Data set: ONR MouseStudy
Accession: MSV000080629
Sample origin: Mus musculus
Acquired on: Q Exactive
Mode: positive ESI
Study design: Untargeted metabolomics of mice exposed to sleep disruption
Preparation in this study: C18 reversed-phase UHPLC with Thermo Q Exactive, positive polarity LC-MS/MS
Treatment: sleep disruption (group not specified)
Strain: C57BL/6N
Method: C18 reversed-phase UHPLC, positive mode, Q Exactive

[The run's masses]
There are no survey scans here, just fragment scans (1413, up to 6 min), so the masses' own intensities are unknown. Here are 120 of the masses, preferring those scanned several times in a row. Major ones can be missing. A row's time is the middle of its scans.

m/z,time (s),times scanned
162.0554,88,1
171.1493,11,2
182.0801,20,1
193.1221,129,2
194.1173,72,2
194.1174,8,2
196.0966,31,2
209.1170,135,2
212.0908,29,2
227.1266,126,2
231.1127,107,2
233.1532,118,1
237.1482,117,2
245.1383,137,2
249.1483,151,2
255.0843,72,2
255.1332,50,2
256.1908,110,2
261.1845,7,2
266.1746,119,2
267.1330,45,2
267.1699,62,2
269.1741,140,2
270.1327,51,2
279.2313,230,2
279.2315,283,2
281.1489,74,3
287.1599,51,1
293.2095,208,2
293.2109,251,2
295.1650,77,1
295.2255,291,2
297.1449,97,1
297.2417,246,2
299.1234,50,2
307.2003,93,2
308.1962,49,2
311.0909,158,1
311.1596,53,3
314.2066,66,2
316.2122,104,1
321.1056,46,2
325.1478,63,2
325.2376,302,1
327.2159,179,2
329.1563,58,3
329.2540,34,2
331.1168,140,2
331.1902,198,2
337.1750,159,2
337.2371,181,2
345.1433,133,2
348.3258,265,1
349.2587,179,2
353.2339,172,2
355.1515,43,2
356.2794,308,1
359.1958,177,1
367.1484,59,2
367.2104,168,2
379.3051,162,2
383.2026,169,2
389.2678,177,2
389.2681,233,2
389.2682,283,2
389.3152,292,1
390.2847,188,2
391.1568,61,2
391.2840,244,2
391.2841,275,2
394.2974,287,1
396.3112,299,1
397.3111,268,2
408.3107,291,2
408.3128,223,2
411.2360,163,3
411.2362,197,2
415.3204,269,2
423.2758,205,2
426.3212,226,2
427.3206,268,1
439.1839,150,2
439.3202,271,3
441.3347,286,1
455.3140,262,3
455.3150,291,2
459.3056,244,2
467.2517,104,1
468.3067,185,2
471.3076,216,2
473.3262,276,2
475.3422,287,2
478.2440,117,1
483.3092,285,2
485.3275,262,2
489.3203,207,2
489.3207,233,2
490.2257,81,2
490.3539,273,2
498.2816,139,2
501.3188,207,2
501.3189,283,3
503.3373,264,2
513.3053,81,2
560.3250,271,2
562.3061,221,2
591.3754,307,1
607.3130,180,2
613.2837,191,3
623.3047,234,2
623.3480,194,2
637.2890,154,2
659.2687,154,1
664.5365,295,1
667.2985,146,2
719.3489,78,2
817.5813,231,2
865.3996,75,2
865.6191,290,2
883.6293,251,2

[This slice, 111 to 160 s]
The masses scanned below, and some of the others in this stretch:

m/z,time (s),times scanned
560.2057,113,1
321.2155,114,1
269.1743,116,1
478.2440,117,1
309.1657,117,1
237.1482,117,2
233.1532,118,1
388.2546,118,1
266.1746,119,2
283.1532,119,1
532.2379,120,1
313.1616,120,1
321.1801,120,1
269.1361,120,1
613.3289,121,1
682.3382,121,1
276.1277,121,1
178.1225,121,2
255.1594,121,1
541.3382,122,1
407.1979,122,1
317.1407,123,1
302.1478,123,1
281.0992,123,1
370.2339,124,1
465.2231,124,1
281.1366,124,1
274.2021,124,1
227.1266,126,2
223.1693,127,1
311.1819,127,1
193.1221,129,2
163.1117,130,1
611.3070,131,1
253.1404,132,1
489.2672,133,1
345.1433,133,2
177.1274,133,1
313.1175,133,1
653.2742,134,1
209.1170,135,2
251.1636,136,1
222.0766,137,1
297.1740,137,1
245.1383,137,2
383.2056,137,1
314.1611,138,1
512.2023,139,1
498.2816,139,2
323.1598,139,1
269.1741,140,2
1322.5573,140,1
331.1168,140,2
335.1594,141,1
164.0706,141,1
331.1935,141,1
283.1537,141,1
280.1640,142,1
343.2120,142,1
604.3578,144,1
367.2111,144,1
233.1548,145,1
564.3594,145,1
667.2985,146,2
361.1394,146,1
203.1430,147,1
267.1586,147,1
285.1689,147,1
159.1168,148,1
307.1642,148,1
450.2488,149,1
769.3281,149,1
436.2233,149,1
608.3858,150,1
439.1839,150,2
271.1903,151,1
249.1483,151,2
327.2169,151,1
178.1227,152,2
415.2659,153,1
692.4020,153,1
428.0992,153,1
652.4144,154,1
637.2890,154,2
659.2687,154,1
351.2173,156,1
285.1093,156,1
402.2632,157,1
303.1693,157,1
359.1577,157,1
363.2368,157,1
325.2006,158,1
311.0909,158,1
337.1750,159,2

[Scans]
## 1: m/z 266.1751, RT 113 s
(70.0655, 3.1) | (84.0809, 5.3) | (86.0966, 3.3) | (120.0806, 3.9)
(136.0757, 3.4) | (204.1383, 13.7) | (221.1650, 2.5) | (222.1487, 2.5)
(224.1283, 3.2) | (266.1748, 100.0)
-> Composition C15H24NO3+; not identified further. (p = 0.99).
Fragment ions:
  m/z 70.0655 C4H8N+ (C11H16O3 lost)
  m/z 84.0809 C5H10N+ (C10H14O3 lost)
  m/z 86.0966 C5H12N+ (C10H12O3 lost)
  m/z 120.0806 C8H10N+ (C7H14O3 lost)
  m/z 136.0757 C8H10NO+ (C7H14O2 lost)
  m/z 204.1383 C13H18NO+ (C2H6O2 lost)
  m/z 222.1487 C13H20NO2+ (C2H4O lost)
  m/z 224.1283 C12H18NO3+ (C3H6 lost)
  m/z 266.1748 C15H24NO3+ precursor

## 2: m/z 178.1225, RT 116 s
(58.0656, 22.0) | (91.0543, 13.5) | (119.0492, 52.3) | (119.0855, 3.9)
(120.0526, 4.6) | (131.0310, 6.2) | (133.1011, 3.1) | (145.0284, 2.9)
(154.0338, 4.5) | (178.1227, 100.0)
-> Composition C11H16NO+; not identified further. (p = 1.00).
Fragment ions:
  m/z 58.0656 C3H8N+ (C8H8O lost)
  m/z 91.0543 C7H7+ (C4H9NO lost)
  m/z 119.0492 C8H7O+ (C3H9N lost)
  m/z 119.0855 C9H11+ (C2H5NO lost)
  m/z 178.1227 C11H16NO+ precursor
Ranked candidates for C11H16NO [M]+:
  (2-formylphenyl)methyl-trimethylazanium, C[N+](C)(C)Cc1ccccc1C=O, p=16%
  trimethyl(phenacyl)azanium, C[N+](C)(C)CC(=O)c1ccccc1, p=9%
  (3-formylphenyl)methyl-trimethylazanium, C[N+](C)(C)Cc1cccc(C=O)c1, p=6%
  other, p=69%

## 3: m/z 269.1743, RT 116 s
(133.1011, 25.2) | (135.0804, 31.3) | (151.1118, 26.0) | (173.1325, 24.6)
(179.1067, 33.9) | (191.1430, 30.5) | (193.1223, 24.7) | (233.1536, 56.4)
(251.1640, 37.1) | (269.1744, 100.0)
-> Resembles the [M+H-H2O]+ spectrum of Dihydroartemisinin (CC1CCC2C(C)C(O)OC3OC4(C)CCC1C32OO4, m/z 267.1591); the precursor differs by +H2. That gives C15H25O4+. The link is tentative.
Fragment ions:
  m/z 135.0804 C9H11O+ (C6H14O3 lost)
  m/z 151.1118 C10H15O+ (C5H10O3 lost)
  m/z 173.1325 C13H17+
  m/z 191.1430 C13H19O+ (C2H6O3 lost)
  m/z 193.1223 C12H17O2+ (C3H8O2 lost)
  m/z 233.1536 C15H21O2+ (2 H2O lost)
  m/z 251.1640 C15H23O3+ (H2O lost)
  m/z 269.1744 C15H25O4+ precursor

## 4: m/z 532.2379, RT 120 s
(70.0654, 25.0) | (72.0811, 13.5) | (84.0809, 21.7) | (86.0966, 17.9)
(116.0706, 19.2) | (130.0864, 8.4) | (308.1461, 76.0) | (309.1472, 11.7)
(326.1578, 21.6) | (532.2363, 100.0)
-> Low-mass fragments fit 130.0864 C6H12NO2+, 116.0706 C5H10NO2+, 86.0966 C5H12N+, 84.0809 C5H10N+, 72.0811 C4H10N+, 70.0654 C4H8N+. Possible markers: 86.0966 (leucine or isoleucine immonium), 84.0809 (lysine or pipecolate immonium), 70.0654 (proline immonium). Formula: undetermined. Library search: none.

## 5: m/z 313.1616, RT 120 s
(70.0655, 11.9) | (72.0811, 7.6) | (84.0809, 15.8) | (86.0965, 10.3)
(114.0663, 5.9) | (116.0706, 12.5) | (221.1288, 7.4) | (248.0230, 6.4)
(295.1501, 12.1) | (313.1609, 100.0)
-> Low-mass fragments fit 116.0706 C5H10NO2+, 86.0965 C5H12N+, 84.0809 C5H10N+, 72.0811 C4H10N+, 70.0655 C4H8N+. Possible markers: 86.0965 (leucine or isoleucine immonium), 84.0809 (lysine or pipecolate immonium), 70.0655 (proline immonium). Formula: undetermined. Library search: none.

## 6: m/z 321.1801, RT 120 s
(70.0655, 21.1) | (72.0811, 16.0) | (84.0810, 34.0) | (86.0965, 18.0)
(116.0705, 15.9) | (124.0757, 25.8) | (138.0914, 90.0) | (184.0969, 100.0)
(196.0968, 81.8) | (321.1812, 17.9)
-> Low-mass fragments fit 138.0914 C8H12NO+, 124.0757 C7H10NO+, 116.0705 C5H10NO2+, 86.0965 C5H12N+, 84.0810 C5H10N+, 72.0811 C4H10N+, 70.0655 C4H8N+. Possible markers: 86.0965 (leucine or isoleucine immonium), 84.0810 (lysine or pipecolate immonium), 70.0655 (proline immonium). Tentative formulas, best first: C17H25N2O4+ 0.42. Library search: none.

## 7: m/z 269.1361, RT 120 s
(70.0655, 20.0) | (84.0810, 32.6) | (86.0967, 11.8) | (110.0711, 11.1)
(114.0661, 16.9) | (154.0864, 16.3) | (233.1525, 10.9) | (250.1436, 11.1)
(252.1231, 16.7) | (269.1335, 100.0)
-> Low-mass fragments fit 114.0661 C4H8N3O+, 110.0711 C5H8N3+, 86.0967 C5H12N+, 84.0810 C5H10N+, 70.0655 C4H8N+. Possible markers: 110.0711 (histidine immonium), 86.0967 (leucine or isoleucine immonium), 84.0810 (lysine or pipecolate immonium). Tentative formulas, best first: C10H17N6O3+ 0.47. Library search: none.

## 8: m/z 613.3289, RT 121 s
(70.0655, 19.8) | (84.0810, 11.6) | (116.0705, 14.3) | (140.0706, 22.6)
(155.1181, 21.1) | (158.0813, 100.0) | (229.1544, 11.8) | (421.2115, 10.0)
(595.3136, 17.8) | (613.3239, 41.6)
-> Low-mass fragments fit 158.0813 C7H12NO3+, 155.1181 C8H15N2O+, 116.0705 C5H10NO2+, 84.0810 C5H10N+, 70.0655 C4H8N+. Possible markers: 70.0655 (proline immonium). Formula: undetermined. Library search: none.

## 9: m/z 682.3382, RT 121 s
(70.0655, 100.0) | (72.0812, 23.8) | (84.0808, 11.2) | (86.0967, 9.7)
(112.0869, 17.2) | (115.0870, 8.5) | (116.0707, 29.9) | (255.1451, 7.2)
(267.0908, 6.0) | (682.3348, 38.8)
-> Low-mass fragments fit 116.0707 C5H10NO2+, 115.0870 C5H11N2O+, 112.0869 C5H10N3+, 86.0967 C5H12N+, 84.0808 C5H10N+, 72.0812 C4H10N+, 70.0655 C4H8N+. Possible markers: 70.0655 (proline immonium). Formula: undetermined. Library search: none.

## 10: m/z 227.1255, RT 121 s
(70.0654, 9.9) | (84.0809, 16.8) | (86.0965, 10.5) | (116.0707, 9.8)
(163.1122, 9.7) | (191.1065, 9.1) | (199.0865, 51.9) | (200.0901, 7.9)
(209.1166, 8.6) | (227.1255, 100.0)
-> Low-mass fragments fit 86.0965 C5H12N+, 84.0809 C5H10N+, 70.0654 C4H8N+. Possible markers: 86.0965 (leucine or isoleucine immonium), 84.0809 (lysine or pipecolate immonium), 70.0654 (proline immonium). Formula: undetermined. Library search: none.

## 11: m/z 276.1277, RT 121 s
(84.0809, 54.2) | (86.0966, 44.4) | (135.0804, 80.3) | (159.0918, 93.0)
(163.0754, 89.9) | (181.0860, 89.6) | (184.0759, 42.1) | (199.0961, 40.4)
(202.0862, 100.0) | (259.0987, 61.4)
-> Low-mass fragments fit 159.0918 C10H11N2+, 86.0966 C5H12N+, 84.0809 C5H10N+. Possible markers: 159.0918 (tryptophan immonium), 84.0809 (lysine or pipecolate immonium). Formula: undetermined. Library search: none.

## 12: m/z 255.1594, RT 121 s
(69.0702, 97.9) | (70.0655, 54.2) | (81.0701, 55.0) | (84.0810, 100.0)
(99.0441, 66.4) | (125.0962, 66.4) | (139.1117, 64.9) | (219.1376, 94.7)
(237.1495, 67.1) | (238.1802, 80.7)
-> Mass differences fit H2O to 237.1495, 2 H2O to 219.1376. Low-mass fragments fit 139.1117 C9H15O+, 125.0962 C8H13O+, 99.0441 C5H7O2+, 84.0810 C5H10N+, 81.0701 C6H9+, 70.0655 C4H8N+, 69.0702 C5H9+. Possible markers: 84.0810 (lysine or pipecolate immonium), 70.0655 (proline immonium). Formula: undetermined. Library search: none.

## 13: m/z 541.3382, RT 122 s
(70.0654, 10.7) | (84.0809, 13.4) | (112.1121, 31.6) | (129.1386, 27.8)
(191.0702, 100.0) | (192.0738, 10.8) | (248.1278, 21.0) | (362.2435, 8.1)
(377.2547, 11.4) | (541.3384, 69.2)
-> Likely formula C30H44N4O5 ([M+H]+, ion C30H45N4O5+). (p = 0.89).
Fragment ions:
  m/z 70.0654 C4H8N+
  m/z 84.0809 C5H10N+
  m/z 112.1121 C7H14N+
  m/z 129.1386 C7H17N2+
  m/z 191.0702 C11H11O3+
  m/z 248.1278 C14H18NO3+
  m/z 362.2435 C20H32N3O3+ (C10H13NO2 lost)
  m/z 377.2547 C20H33N4O3+ (C10H12O2 lost)
  m/z 541.3384 C30H45N4O5+ precursor

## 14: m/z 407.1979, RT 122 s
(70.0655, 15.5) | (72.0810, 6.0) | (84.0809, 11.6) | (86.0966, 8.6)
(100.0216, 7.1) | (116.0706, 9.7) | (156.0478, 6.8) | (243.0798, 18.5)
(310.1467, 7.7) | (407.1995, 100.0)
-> Low-mass fragments fit 116.0706 C5H10NO2+, 86.0966 C5H12N+, 84.0809 C5H10N+, 72.0810 C4H10N+, 70.0655 C4H8N+. Possible markers: 86.0966 (leucine or isoleucine immonium), 84.0809 (lysine or pipecolate immonium), 70.0655 (proline immonium). Formula: undetermined. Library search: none.

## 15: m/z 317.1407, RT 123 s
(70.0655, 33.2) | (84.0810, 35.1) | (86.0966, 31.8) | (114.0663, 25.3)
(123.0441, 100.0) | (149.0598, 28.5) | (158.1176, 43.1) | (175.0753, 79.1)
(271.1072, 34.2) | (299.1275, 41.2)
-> Low-mass fragments fit 123.0441 C7H7O2+, 86.0966 C5H12N+, 84.0810 C5H10N+, 70.0655 C4H8N+. Possible markers: 86.0966 (leucine or isoleucine immonium), 84.0810 (lysine or pipecolate immonium), 70.0655 (proline immonium). Tentative formulas, best first: C17H22N2O2P+ 0.79. Top candidate: [M+H]+ of C17H21N2O2P. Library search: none.

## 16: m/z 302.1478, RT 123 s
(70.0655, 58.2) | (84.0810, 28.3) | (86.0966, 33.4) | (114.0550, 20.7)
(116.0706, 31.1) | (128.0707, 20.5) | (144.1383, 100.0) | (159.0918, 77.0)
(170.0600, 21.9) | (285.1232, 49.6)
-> Ion formula probably C16H20N3O3+. A better scan would help confirm this. (p = 0.82).
Fragment ions:
  m/z 70.0655 C4H8N+
  m/z 84.0810 C5H10N+
  m/z 86.0966 C5H12N+
  m/z 114.0550 C5H8NO2+ (C11H12N2O lost)
  m/z 116.0706 C5H10NO2+ (C11H10N2O lost)
  m/z 128.0707 C6H10NO2+ (C10H10N2O lost)
  m/z 159.0918 C10H11N2+ (C6H9NO3 lost)
  m/z 170.0600 C11H8NO+ (C5H12N2O2 lost)
  m/z 285.1232 C16H17N2O3+ (NH3 lost)

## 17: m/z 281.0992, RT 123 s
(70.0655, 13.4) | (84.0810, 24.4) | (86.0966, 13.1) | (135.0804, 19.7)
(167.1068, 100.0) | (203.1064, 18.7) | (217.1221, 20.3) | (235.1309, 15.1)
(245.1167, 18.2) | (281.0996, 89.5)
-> Ion formula probably C10H21N2O3S2+. This spectrum alone may not be enough to confirm it. (p = 0.55).
Fragment ions:
  m/z 70.0655 C4H8N+
  m/z 84.0810 C5H10N+ (C5H11NO3S2 lost)
  m/z 86.0966 C5H12N+ (C5H9NO3S2 lost)
  m/z 135.0804 C9H11O+
  m/z 167.1068 C10H15O2+
  m/z 281.0996 C10H21N2O3S2+ precursor

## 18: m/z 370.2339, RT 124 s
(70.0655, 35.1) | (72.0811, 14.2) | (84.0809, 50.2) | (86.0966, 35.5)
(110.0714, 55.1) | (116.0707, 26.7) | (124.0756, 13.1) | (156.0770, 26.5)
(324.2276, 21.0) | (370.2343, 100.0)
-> Ion formula probably C18H32N3O5+. A better scan would help confirm this. (p = 0.82).
Fragment ions:
  m/z 70.0655 C4H8N+
  m/z 72.0811 C4H10N+
  m/z 84.0809 C5H10N+
  m/z 86.0966 C5H12N+
  m/z 110.0714 C5H8N3+
  m/z 116.0707 C5H10NO2+
  m/z 124.0756 C7H10NO+
  m/z 156.0770 C6H10N3O2+
  m/z 324.2276 C17H30N3O3+ (CH2O2 lost)
  m/z 370.2343 C18H32N3O5+ precursor

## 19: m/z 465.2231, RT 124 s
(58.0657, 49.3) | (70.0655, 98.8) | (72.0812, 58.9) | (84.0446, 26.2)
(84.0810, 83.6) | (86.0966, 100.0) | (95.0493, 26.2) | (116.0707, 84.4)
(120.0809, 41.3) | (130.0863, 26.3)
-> Low-mass fragments fit 130.0863 C6H12NO2+, 120.0809 C8H10N+, 116.0707 C5H10NO2+, 95.0493 C6H7O+, 86.0966 C5H12N+, 84.0810 C5H10N+, 84.0446 C4H6NO+, 72.0812 C4H10N+, 70.0655 C4H8N+, 58.0657 C3H8N+. Possible markers: 120.0809 (phenylalanine immonium), 86.0966 (leucine or isoleucine immonium), 84.0810 (lysine or pipecolate immonium). Tentative formulas, best first: C23H33N2O8+ 0.45. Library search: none.

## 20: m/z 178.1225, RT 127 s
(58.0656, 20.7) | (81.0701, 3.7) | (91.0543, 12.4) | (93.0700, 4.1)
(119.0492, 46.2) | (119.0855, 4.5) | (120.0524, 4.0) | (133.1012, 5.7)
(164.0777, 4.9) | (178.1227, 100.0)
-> Composition C11H16NO+; not identified further. (p = 1.00).
Fragment ions:
  m/z 58.0656 C3H8N+ (C8H8O lost)
  m/z 81.0701 C6H9+ (C5H7NO lost)
  m/z 91.0543 C7H7+ (C4H9NO lost)
  m/z 93.0700 C7H9+ (C4H7NO lost)
  m/z 119.0492 C8H7O+ (C3H9N lost)
  m/z 119.0855 C9H11+ (C2H5NO lost)
  m/z 178.1227 C11H16NO+ precursor
Ranked candidates for C11H16NO [M]+:
  (2-formylphenyl)methyl-trimethylazanium, C[N+](C)(C)Cc1ccccc1C=O, p=16%
  trimethyl(phenacyl)azanium, C[N+](C)(C)CC(=O)c1ccccc1, p=9%
  (3-formylphenyl)methyl-trimethylazanium, C[N+](C)(C)Cc1cccc(C=O)c1, p=6%
  other, p=69%

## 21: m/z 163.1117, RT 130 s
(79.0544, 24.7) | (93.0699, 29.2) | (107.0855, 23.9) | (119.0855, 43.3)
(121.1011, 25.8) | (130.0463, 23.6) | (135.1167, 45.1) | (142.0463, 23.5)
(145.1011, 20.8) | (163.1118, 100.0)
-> Composition C11H15O+; not identified further. (p = 1.00).
Fragment ions:
  m/z 79.0544 C6H7+ (C5H8O lost)
  m/z 93.0699 C7H9+ (C4H6O lost)
  m/z 107.0855 C8H11+ (C3H4O lost)
  m/z 119.0855 C9H11+ (C2H4O lost)
  m/z 135.1167 C10H15+ (CO lost)
  m/z 163.1118 C11H15O+ precursor

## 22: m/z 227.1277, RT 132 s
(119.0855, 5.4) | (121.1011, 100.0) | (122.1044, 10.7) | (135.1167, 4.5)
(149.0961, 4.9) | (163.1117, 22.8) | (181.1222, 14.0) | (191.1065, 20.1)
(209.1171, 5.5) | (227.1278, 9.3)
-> Composition C12H19O4+; not identified further. (p = 1.00).
Fragment ions:
  m/z 119.0855 C9H11+ (C3H8O4 lost)
  m/z 135.1167 C10H15+ (C2H4O4 lost)
  m/z 149.0961 C10H13O+ (C2H6O3 lost)
  m/z 163.1117 C11H15O+ (CH2O2 + H2O lost)
  m/z 181.1222 C11H17O2+ (CH2O2 lost)
  m/z 191.1065 C12H15O2+ (2 H2O lost)
  m/z 209.1171 C12H17O3+ (H2O lost)
  m/z 227.1278 C12H19O4+ precursor

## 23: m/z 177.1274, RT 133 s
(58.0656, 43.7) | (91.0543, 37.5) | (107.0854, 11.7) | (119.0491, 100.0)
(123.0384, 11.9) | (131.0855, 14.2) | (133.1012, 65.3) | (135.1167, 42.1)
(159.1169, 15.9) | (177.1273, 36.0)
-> Composition C12H17O+; not identified further. (p = 1.00).
Fragment ions:
  m/z 91.0543 C7H7+ (C5H10O lost)
  m/z 107.0854 C8H11+ (C4H6O lost)
  m/z 119.0491 C8H7O+ (C4H10 lost)
  m/z 131.0855 C10H11+ (C2H6O lost)
  m/z 135.1167 C10H15+ (C2H2O lost)
  m/z 159.1169 C12H15+ (H2O lost)
  m/z 177.1273 C12H17O+ precursor

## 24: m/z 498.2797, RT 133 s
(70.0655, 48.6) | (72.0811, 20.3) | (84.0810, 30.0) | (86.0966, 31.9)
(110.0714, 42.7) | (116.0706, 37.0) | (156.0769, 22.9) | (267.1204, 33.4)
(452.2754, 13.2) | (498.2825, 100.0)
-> Mass differences fit CH2O2 to 452.2754. Tentative formulas, best first: C24H40N3O8+ 0.57; C28H40N3O3S+ 0.08. Top candidate: [M+H]+ of C24H39N3O8. Assuming C24H40N3O8+: fragments: 452.2754 C23H38N3O6+, 156.0769 C6H10N3O2+, 116.0706 C5H10NO2+, 110.0714 C5H8N3+, 86.0966 C5H12N+, 84.0810 C5H10N+, 72.0811 C4H10N+, 70.0655 C4H8N+. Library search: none.

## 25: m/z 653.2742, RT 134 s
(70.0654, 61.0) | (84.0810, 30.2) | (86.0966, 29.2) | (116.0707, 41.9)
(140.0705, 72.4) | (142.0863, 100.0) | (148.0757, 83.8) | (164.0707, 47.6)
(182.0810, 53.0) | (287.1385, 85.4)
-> Low-mass fragments fit 142.0863 C7H12NO2+, 116.0707 C5H10NO2+, 86.0966 C5H12N+, 84.0810 C5H10N+, 70.0654 C4H8N+. Possible markers: 86.0966 (leucine or isoleucine immonium), 84.0810 (lysine or pipecolate immonium), 70.0654 (proline immonium). Formula: undetermined. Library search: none.

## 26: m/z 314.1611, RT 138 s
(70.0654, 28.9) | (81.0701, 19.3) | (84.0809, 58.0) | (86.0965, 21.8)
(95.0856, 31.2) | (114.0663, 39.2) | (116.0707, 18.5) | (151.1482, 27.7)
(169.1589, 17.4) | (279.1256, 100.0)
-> Low-mass fragments fit 169.1589 C11H21O+, 151.1482 C11H19+, 116.0707 C5H10NO2+, 95.0856 C7H11+, 86.0965 C5H12N+, 84.0809 C5H10N+, 81.0701 C6H9+, 70.0654 C4H8N+. Possible markers: 86.0965 (leucine or isoleucine immonium), 84.0809 (lysine or pipecolate immonium), 70.0654 (proline immonium). Formula: undetermined. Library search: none.

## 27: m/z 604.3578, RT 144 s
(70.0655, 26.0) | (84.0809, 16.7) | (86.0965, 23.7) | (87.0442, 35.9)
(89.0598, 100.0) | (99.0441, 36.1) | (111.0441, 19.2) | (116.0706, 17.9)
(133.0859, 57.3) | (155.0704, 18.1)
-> Composition C26H54NO14+; not identified further. (p = 0.97).
Fragment ions:
  m/z 87.0442 C4H7O2+
  m/z 89.0598 C4H9O2+
  m/z 99.0441 C5H7O2+
  m/z 111.0441 C6H7O2+
  m/z 155.0704 C8H11O3+

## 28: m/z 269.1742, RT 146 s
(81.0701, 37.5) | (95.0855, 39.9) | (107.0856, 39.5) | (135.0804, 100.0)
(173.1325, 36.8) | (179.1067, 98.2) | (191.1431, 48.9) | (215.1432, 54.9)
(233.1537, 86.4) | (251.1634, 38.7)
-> Composition C15H25O4+; not identified further. (p = 1.00).
Fragment ions:
  m/z 81.0701 C6H9+ (C9H16O4 lost)
  m/z 95.0855 C7H11+ (C8H14O4 lost)
  m/z 107.0856 C8H11+ (C7H14O4 lost)
  m/z 135.0804 C9H11O+ (C6H14O3 lost)
  m/z 173.1325 C13H17+
  m/z 179.1067 C11H15O2+ (C4H10O2 lost)
  m/z 191.1431 C13H19O+ (C2H6O3 lost)
  m/z 215.1432 C15H19O+ (3 H2O lost)
  m/z 233.1537 C15H21O2+ (2 H2O lost)
  m/z 251.1634 C15H23O3+ (H2O lost)

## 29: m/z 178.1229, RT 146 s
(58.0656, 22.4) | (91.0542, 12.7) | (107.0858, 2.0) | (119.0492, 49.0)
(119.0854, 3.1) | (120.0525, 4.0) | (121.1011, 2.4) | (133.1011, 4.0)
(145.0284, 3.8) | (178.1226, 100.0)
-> Composition C11H16NO+; not identified further. (p = 1.00).
Fragment ions:
  m/z 58.0656 C3H8N+ (C8H8O lost)
  m/z 91.0542 C7H7+ (C4H9NO lost)
  m/z 107.0858 C8H11+ (C3H5NO lost)
  m/z 119.0492 C8H7O+ (C3H9N lost)
  m/z 119.0854 C9H11+ (C2H5NO lost)
  m/z 178.1226 C11H16NO+ precursor
Ranked candidates for C11H16NO [M]+:
  (2-formylphenyl)methyl-trimethylazanium, C[N+](C)(C)Cc1ccccc1C=O, p=16%
  trimethyl(phenacyl)azanium, C[N+](C)(C)CC(=O)c1ccccc1, p=9%
  (3-formylphenyl)methyl-trimethylazanium, C[N+](C)(C)Cc1cccc(C=O)c1, p=6%
  other, p=69%

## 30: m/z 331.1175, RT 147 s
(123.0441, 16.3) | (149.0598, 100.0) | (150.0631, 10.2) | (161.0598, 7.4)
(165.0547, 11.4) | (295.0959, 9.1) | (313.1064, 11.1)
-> Likely formula C18H18O6 ([M+H]+, ion C18H19O6+). (p = 0.99). Likely class: Furanoid lignans.
Fragment ions:
  m/z 123.0441 C7H7O2+
  m/z 149.0598 C9H9O2+ (C9H10O4 lost)
  m/z 161.0598 C10H9O2+ (C8H10O4 lost)
  m/z 165.0547 C9H9O3+ (C9H10O3 lost)
  m/z 295.0959 C18H15O4+ (2 H2O lost)
  m/z 313.1064 C18H17O5+ (H2O lost)
Ranked candidates for C18H18O6 [M+H]+:
  3,4-bis[(3,4-dihydroxyphenyl)methyl]oxolan-2-one, O=C1OCC(Cc2ccc(O)c(O)c2)C1Cc1ccc(O)c(O)c1, p=13%
  O=C1OCC(Cc2cc(O)cc(O)c2)C1Cc1cc(O)cc(O)c1 (in silico), p=6%
  other, p=81%

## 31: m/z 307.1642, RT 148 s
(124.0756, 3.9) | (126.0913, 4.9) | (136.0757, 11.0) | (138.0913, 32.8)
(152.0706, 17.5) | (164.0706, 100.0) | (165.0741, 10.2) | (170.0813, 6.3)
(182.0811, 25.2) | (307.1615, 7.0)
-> Composition C16H23N2O4+; not identified further. (p = 0.99).
Fragment ions:
  m/z 126.0913 C7H12NO+ (C9H11NO3 lost)
  m/z 136.0757 C8H10NO+ (C8H13NO3 lost)
  m/z 138.0913 C8H12NO+ (C8H11NO3 lost)
  m/z 152.0706 C8H10NO2+ (C8H13NO2 lost)
  m/z 164.0706 C9H10NO2+ (C7H13NO2 lost)
  m/z 170.0813 C8H12NO3+ (C8H11NO lost)
  m/z 182.0811 C9H12NO3+ (C7H11NO lost)

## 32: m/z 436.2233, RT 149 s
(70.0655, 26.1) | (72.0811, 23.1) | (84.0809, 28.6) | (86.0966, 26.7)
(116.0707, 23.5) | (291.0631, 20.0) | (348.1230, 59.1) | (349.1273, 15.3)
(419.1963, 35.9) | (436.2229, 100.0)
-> Likely formula C25H29N3O4 ([M+H]+, ion C25H30N3O4+). (p = 0.87).
Fragment ions:
  m/z 70.0655 C4H8N+
  m/z 72.0811 C4H10N+
  m/z 84.0809 C5H10N+
  m/z 86.0966 C5H12N+
  m/z 116.0707 C5H10NO2+
  m/z 291.0631 C16H9N3O3+•
  m/z 348.1230 C21H18NO4+ (C4H12N2 lost)
  m/z 419.1963 C25H27N2O4+ (NH3 lost)
  m/z 436.2229 C25H30N3O4+ precursor
Ranked candidates for C25H29N3O4 [M+H]+:
  Cadabicine, O=C1C=Cc2ccc(O)c(c2)Oc2ccc(cc2)C=CC(=O)NCCCNCCCCN1, p=22%
  O=C1C=Cc2ccc(cc2)Oc2cc(ccc2O)C=CC(=O)NCCCNCCCCN1 (in silico), p=6%
  other, p=72%

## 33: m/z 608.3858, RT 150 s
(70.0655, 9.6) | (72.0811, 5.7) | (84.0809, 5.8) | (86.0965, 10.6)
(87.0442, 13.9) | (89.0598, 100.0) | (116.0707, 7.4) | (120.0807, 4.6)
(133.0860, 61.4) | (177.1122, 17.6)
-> Composition C26H58NO14+; not identified further. (p = 0.99). Likely class: Organooxygen compounds.
Fragment ions:
  m/z 87.0442 C4H7O2+
  m/z 89.0598 C4H9O2+
  m/z 177.1122 C8H17O4+

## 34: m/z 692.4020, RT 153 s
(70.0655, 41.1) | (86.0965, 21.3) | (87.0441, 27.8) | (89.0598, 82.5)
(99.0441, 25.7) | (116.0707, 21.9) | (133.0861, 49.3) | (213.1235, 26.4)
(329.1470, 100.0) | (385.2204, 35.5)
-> Composition C30H62NO16+; not identified further. (p = 0.95).
Fragment ions:
  m/z 87.0441 C4H7O2+
  m/z 89.0598 C4H9O2+
  m/z 99.0441 C5H7O2+
  m/z 329.1470 C15H23NO7+•

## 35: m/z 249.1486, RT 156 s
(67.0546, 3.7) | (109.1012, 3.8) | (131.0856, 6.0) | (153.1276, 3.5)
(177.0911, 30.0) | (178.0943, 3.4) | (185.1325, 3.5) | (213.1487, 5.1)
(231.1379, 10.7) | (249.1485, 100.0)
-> Composition C15H21O3+; not identified further. (p = 1.00).
Fragment ions:
  m/z 67.0546 C5H7+ (C10H14O3 lost)
  m/z 109.1012 C8H13+ (C7H8O3 lost)
  m/z 131.0856 C10H11+ (C5H10O3 lost)
  m/z 153.1276 C10H17O+ (C5H4O2 lost)
  m/z 177.0911 C11H13O2+ (C4H8O lost)
  m/z 185.1325 C14H17+ (CH2O2 + H2O lost)
  m/z 231.1379 C15H19O2+ (H2O lost)
  m/z 249.1485 C15H21O3+ precursor

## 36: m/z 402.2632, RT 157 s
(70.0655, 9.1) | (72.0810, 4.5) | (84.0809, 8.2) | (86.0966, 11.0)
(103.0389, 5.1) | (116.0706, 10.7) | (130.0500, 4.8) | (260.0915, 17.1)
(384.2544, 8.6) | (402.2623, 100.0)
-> Likely formula C24H35NO4 ([M+H]+, ion C24H36NO4+). (p = 0.75).
Fragment ions:
  m/z 70.0655 C4H8N+
  m/z 72.0810 C4H10N+
  m/z 84.0809 C5H10N+
  m/z 86.0966 C5H12N+
  m/z 103.0389 C4H7O3+
  m/z 116.0706 C5H10NO2+
  m/z 130.0500 C5H8NO3+
  m/z 260.0915 C14H14NO4+ (C10H22 lost)
  m/z 384.2544 C24H34NO3+ (H2O lost)
  m/z 402.2623 C24H36NO4+ precursor

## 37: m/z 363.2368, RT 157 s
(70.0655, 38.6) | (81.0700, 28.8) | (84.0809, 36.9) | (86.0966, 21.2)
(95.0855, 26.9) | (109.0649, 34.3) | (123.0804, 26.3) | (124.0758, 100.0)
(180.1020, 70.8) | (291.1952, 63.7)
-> Low-mass fragments fit 124.0758 C7H10NO+, 123.0804 C8H11O+, 109.0649 C7H9O+, 95.0855 C7H11+, 86.0966 C5H12N+, 84.0809 C5H10N+, 81.0700 C6H9+, 70.0655 C4H8N+. Possible markers: 86.0966 (leucine or isoleucine immonium), 84.0809 (lysine or pipecolate immonium), 70.0655 (proline immonium). Formula: undetermined. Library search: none.

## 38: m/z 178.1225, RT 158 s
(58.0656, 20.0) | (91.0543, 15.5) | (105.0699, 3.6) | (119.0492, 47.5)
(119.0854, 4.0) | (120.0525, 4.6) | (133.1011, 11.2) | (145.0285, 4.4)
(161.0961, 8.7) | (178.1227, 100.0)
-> Composition C11H16NO+; not identified further. (p = 1.00).
Fragment ions:
  m/z 58.0656 C3H8N+ (C8H8O lost)
  m/z 91.0543 C7H7+ (C4H9NO lost)
  m/z 105.0699 C8H9+ (C3H7NO lost)
  m/z 119.0492 C8H7O+ (C3H9N lost)
  m/z 119.0854 C9H11+ (C2H5NO lost)
  m/z 161.0961 C11H13O+ (NH3 lost)
  m/z 178.1227 C11H16NO+ precursor
Ranked candidates for C11H16NO [M]+:
  (2-formylphenyl)methyl-trimethylazanium, C[N+](C)(C)Cc1ccccc1C=O, p=16%
  trimethyl(phenacyl)azanium, C[N+](C)(C)CC(=O)c1ccccc1, p=9%
  (3-formylphenyl)methyl-trimethylazanium, C[N+](C)(C)Cc1cccc(C=O)c1, p=6%
  other, p=69%

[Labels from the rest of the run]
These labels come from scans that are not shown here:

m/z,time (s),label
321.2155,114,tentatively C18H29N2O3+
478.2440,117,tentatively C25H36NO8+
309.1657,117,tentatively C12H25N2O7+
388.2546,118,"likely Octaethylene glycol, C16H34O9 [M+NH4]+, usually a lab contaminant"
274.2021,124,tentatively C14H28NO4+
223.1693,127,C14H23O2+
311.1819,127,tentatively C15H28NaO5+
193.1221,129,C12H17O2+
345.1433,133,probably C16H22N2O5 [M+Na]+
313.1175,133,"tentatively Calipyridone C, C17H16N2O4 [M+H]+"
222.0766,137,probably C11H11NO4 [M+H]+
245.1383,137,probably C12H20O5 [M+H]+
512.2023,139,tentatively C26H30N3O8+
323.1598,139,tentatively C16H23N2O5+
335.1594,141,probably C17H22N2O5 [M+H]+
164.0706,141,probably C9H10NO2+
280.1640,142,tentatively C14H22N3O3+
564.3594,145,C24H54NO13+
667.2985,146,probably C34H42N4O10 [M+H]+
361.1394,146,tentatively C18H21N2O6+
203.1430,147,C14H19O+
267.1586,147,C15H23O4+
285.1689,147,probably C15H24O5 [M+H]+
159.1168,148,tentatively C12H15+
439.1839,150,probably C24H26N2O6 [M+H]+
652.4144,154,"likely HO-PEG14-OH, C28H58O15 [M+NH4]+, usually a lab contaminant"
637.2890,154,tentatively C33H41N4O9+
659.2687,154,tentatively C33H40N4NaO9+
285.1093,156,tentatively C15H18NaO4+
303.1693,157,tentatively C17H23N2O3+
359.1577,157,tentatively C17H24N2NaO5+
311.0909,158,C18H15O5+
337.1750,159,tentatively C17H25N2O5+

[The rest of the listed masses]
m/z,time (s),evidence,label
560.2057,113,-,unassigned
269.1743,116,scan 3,C15H25O4+
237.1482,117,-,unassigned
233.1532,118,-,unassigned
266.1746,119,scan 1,C15H24NO3+
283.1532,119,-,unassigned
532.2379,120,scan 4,unassigned
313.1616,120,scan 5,unassigned
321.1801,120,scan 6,unassigned
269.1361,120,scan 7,unassigned
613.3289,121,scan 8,unassigned
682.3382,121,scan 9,unassigned
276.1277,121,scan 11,unassigned
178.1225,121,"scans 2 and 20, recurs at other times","C11H16NO+ (perhaps background, or a peak's tail)"
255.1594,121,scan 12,unassigned
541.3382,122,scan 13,probably C30H44N4O5 [M+H]+
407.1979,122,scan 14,unassigned
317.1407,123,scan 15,unassigned
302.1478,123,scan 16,tentatively C16H20N3O3+
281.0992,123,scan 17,tentatively C10H21N2O3S2+
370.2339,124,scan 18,tentatively C18H32N3O5+
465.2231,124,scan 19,unassigned
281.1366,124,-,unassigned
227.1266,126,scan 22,C12H19O4+
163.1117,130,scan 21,C11H15O+
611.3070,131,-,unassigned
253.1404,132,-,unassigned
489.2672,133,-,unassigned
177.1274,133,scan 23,C12H17O+
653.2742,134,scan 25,unassigned
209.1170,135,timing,probably [M+H-2H2O]+ of the molecule that gives 245.1383 (C12H20O5)
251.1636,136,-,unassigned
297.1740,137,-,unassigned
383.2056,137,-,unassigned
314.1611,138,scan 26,unassigned
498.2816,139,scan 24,unassigned
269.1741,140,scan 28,C15H25O4+
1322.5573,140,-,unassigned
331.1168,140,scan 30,probably C18H18O6 [M+H]+
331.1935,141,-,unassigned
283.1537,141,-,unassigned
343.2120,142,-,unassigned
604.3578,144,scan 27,C26H54NO14+
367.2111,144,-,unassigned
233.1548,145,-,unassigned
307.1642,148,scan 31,C16H23N2O4+
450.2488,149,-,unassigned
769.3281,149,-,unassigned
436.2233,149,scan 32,probably C25H29N3O4 [M+H]+
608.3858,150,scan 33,C26H58NO14+
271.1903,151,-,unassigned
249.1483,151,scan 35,C15H21O3+
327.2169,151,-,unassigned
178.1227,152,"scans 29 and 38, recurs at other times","C11H16NO+ (perhaps background, or a peak's tail)"
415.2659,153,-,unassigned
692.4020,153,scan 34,C30H62NO16+
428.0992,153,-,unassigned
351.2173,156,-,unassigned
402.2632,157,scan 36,probably C24H35NO4 [M+H]+
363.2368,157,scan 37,unassigned
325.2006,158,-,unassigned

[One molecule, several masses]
- At 137 s, 2 masses probably come from one molecule, C12H20O5: 245.1383 [M+H]+ and 209.1170 [M+H-2H2O]+.